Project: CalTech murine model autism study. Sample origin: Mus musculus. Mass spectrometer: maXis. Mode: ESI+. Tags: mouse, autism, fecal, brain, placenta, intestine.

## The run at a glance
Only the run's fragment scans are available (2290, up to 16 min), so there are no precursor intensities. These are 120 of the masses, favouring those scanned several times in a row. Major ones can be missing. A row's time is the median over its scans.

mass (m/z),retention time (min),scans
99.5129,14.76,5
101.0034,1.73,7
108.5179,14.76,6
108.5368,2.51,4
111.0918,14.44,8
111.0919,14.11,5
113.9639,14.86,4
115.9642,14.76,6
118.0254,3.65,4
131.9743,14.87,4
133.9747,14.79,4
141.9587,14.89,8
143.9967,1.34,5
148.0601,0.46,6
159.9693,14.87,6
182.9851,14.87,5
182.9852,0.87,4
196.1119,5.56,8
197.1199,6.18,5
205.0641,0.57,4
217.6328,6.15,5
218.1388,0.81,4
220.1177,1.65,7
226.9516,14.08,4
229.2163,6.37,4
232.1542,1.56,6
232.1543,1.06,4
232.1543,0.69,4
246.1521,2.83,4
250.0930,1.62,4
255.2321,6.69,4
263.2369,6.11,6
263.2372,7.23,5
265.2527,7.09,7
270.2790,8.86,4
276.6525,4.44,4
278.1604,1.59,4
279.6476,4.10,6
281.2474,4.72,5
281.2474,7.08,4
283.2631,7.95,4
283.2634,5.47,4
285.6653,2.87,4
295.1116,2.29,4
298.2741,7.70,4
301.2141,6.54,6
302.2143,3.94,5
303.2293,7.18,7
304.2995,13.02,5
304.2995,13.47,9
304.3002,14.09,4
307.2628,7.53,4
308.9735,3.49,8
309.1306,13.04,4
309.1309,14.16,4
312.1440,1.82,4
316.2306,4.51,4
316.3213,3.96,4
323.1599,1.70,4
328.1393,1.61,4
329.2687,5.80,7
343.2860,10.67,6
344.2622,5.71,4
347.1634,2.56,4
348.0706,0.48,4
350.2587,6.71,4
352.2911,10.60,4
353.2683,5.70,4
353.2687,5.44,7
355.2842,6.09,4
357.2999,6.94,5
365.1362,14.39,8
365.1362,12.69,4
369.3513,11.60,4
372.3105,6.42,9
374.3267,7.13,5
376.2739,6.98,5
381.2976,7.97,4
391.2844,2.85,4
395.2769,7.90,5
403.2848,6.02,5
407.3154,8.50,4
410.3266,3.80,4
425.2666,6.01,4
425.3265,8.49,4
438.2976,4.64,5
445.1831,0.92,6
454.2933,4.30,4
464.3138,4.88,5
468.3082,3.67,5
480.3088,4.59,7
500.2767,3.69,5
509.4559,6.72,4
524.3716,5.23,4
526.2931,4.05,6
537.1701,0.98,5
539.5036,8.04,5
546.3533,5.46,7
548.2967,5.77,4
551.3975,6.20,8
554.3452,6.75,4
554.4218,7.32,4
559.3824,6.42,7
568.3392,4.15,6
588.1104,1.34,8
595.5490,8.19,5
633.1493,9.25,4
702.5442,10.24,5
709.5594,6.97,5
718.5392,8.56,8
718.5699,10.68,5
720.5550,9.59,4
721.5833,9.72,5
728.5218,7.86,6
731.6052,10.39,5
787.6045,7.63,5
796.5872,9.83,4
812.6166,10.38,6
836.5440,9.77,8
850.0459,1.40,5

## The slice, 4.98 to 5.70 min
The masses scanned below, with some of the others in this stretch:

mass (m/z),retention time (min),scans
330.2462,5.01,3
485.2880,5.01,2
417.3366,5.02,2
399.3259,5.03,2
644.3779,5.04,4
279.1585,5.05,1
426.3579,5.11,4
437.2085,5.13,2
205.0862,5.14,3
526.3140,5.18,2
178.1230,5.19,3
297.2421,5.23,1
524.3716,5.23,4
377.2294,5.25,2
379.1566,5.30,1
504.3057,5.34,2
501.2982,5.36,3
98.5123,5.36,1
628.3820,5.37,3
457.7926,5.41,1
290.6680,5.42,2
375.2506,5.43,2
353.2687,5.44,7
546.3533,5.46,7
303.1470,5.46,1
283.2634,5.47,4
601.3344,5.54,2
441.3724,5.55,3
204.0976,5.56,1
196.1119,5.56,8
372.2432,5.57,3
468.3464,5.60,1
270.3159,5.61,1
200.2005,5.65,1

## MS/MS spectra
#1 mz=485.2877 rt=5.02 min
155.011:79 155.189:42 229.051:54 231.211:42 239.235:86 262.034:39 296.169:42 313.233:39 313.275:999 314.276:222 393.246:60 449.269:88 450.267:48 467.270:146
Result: Tentatively the lipid LPG 16:0 (C22H45O9P, [M+H]+). This scan alone may not settle the call. (p = 0.69)

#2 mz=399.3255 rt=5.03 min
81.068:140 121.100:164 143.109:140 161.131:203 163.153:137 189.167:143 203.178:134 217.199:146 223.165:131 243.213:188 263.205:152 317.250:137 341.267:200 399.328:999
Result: Best ion formula, uncertain: C27H43O2+.

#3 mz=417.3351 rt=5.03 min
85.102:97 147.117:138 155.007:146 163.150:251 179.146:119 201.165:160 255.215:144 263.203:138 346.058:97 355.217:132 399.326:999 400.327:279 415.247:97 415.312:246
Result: Mass differences fit H2O to 399.326. Fragments with one fitting formula: 147.117 C11H15+. Candidate ion formulas, none certain: C27H45O3+ 0.48.

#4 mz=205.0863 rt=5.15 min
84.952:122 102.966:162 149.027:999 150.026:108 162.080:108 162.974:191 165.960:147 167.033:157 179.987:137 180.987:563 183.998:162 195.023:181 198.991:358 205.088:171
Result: Ion formula C12H13O3+; adduct and structure open. This scan alone may not settle the call. Some main peaks are unassigned, so the spectrum may be mixed.

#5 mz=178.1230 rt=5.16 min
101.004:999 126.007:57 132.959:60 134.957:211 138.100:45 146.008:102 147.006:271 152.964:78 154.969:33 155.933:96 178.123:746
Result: Best ion formula, uncertain: C11H16NO+. This scan alone may not settle the call. Some main peaks are unassigned, so the spectrum may be mixed.

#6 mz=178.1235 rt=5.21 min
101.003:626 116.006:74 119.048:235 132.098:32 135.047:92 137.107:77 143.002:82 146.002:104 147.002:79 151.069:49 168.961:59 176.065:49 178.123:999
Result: Best ion formula, uncertain: C11H16NO+. This scan alone may not settle the call.

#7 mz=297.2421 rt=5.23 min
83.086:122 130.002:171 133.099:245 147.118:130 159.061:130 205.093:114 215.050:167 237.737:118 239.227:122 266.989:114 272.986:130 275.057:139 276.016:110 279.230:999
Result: Fragment formulas: 147.118 C11H15+, 83.086 C6H11+. Best ion formula, uncertain: C18H33O3+.

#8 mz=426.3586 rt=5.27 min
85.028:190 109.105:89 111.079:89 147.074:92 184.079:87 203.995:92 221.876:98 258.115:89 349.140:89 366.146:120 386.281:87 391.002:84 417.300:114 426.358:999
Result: Best ion formula, uncertain: C25H48NO4+. This scan alone may not settle the call.

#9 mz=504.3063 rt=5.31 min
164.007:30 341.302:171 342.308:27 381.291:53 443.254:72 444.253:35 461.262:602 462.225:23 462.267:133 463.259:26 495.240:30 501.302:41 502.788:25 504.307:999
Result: Ion formula C23H48NNaO7P+; adduct and structure open. This scan alone may not settle the call.

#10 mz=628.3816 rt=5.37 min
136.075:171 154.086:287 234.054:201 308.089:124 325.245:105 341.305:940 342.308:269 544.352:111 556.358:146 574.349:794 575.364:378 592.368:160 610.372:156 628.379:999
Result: Mass differences fit H2O to 610.372, 3 H2O to 574.349.

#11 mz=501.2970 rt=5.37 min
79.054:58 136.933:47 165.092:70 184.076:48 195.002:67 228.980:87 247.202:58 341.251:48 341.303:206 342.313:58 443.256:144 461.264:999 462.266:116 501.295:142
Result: Fragments with one fitting formula: 165.092 C10H13O2+, 79.054 C6H7+.

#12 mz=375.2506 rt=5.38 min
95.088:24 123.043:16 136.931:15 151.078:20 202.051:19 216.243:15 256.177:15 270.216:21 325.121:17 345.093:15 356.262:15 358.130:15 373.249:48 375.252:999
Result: Ion formula C21H36NaO4+; adduct and structure open. Another ion of the same compound would help confirm this.

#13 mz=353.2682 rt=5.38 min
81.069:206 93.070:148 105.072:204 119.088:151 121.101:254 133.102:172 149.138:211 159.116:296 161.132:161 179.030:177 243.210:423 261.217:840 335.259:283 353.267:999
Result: Mass differences fit H2O to 335.259. Fragments with one fitting formula: 161.132 C12H17+, 93.070 C7H9+.

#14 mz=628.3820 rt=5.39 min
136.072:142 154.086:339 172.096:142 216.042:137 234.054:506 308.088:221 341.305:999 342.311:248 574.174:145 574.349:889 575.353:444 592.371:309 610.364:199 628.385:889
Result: No confident match or formula.

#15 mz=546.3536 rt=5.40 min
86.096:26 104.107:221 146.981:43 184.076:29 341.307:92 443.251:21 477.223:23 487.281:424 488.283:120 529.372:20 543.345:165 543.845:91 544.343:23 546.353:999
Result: Mass differences fit C3H9N to 487.281. Likely the lipid LPC 18:0 (C26H54NO7P, [M+Na]+). (p = 0.85)

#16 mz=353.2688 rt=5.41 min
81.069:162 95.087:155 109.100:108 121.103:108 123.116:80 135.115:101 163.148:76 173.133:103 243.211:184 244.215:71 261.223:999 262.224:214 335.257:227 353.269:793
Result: Tentatively the lipid MG 18:3 (C21H36O4, [M+H]+). This scan alone may not settle the call. (p = 0.52)

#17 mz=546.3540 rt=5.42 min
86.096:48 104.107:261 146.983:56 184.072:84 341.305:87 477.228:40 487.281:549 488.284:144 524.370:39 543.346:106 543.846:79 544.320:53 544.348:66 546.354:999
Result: Mass differences fit C3H9N to 487.281. Fragment formulas: 487.281 C23H45NaO7P+, 341.305 C21H41O3+, 146.983 C2H5NaO4P+, 104.107 C5H14NO+. Likely the lipid LPC 18:0 (C26H54NO7P, [M+Na]+). (p = 0.84)

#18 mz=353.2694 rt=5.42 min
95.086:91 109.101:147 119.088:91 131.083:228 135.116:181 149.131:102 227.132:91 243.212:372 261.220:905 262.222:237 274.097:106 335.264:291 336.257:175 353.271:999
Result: Fragments with one fitting formula: 109.101 C8H13+, 95.086 C7H11+.

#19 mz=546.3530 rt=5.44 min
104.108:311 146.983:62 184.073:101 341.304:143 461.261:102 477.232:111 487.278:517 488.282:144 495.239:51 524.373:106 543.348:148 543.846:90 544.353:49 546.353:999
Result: Ion formula C26H54NNaO7P+; adduct and structure open.

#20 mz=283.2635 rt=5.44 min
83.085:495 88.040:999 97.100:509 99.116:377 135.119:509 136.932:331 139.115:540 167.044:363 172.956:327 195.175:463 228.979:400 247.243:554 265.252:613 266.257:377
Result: Mass differences fit 2 H2O to 247.243. Best ion formula, uncertain: C18H35O2+. Some main peaks are unassigned, so the spectrum may be mixed.

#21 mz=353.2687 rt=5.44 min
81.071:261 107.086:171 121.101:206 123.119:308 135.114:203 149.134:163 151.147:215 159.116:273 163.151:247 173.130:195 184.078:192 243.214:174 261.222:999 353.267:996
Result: Fragments: 261.222 C18H29O+, 159.116 C12H15+, 121.101 C9H13+, 107.086 C8H11+, 81.071 C6H9+. Likely the lipid MG 18:3 (C21H36O4, [M+H]+).

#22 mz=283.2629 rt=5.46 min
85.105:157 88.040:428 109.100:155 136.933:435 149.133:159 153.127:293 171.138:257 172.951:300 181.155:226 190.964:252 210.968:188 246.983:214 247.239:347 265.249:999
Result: Ion formula C18H35O2+; adduct and structure open.

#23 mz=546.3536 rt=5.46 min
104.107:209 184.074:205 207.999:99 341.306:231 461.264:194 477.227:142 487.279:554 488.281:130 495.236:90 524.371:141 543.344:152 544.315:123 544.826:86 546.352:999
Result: Tentatively the lipid LPC 18:0 (C26H54NO7P, [M+Na]+). (p = 0.68)

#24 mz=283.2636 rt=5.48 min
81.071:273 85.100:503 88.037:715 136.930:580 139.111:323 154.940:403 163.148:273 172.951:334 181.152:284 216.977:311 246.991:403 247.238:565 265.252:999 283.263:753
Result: Best ion formula, uncertain: C18H35O2+. Some main peaks are unassigned, so the spectrum may be mixed.

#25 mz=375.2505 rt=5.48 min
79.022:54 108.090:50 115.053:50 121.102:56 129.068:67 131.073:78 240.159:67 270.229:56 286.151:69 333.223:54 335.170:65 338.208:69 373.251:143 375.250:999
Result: Comes out with scan 21, and together they fit one molecule, C21H36O4, as [M+H]+ there and [M+Na]+ here. The ion is then C21H36NaO4+.

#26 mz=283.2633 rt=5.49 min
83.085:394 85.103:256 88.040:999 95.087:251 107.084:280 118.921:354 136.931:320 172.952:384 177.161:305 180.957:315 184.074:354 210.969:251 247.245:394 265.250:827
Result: Fragments with one fitting formula: 83.085 C6H11+.

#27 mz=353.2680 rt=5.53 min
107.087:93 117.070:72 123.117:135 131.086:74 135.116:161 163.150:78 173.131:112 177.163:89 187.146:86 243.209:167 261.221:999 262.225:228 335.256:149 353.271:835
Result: Tentatively the lipid MG 18:3 (C21H36O4, [M+H]+). This scan alone may not settle the call. (p = 0.54)

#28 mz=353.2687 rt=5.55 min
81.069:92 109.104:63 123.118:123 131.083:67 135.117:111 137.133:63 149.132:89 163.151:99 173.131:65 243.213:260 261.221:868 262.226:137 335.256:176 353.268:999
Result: Ion formula C21H37O4+; adduct and structure open. This scan alone may not settle the call. (p = 0.97)

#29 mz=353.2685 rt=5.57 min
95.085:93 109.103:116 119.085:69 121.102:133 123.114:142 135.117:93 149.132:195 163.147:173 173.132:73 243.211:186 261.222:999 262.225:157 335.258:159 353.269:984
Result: Mass differences fit H2O to 335.258. Assigned ions: 335.258 C21H35O3+, 261.222 C18H29O+, 243.211 C18H27+, 149.132 C11H17+, 121.102 C9H13+, 95.085 C7H11+. Likely the lipid MG 18:3 (C21H36O4, [M+H]+). (p = 0.83)

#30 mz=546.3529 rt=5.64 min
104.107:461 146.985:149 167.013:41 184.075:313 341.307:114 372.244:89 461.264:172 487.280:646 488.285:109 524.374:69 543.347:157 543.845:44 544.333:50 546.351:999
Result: Mass differences fit C3H9N to 487.280. Tentatively the lipid LPC 18:0 (C26H54NO7P, [M+Na]+). This scan alone may not settle the call. (p = 0.63)

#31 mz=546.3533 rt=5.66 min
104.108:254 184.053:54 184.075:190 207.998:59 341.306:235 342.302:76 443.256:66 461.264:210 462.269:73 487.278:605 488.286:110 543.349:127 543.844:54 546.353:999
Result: Ion formula C26H54NNaO7P+; adduct and structure open.

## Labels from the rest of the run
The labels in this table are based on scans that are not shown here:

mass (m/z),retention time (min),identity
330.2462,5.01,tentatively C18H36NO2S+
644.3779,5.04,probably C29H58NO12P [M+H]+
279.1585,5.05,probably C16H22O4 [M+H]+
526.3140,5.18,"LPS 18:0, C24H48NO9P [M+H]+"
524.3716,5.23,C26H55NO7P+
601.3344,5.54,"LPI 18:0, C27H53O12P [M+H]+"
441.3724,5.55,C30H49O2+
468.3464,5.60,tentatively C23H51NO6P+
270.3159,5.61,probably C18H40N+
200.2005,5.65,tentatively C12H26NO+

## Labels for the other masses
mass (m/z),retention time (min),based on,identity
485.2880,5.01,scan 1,"tentatively LPG 16:0, C22H45O9P [M+H]+"
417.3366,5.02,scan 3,unlabelled
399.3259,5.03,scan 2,tentatively C27H43O2+
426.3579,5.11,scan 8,tentatively C25H48NO4+
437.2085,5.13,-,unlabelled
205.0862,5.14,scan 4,probably C12H13O3+ (the spectrum may be mixed)
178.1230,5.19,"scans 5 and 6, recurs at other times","tentatively C11H16NO+ (the spectrum may be mixed) (perhaps background, or a peak's tail)"
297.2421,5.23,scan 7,tentatively C18H33O3+
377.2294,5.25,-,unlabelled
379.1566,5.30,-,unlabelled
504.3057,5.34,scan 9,probably C23H48NNaO7P+
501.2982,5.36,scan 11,unlabelled
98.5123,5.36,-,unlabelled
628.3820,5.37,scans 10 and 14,unlabelled
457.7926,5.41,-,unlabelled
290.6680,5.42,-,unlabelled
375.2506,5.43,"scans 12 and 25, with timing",probably [M+Na]+ of the molecule that gives 353.2687 (likely MG 18:3)
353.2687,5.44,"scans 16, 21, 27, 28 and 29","likely MG 18:3, C21H36O4 [M+H]+"
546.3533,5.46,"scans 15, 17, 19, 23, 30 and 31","likely LPC 18:0, C26H54NO7P [M+Na]+"
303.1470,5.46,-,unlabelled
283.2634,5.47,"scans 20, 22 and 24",tentatively C18H35O2+ (the spectrum may be mixed)
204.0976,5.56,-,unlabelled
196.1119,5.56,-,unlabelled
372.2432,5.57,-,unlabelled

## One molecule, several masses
- At 5.44 min, 2 masses probably come from one molecule, likely MG 18:3 (C21H36O4): 353.2687 [M+H]+ and 375.2506 [M+Na]+.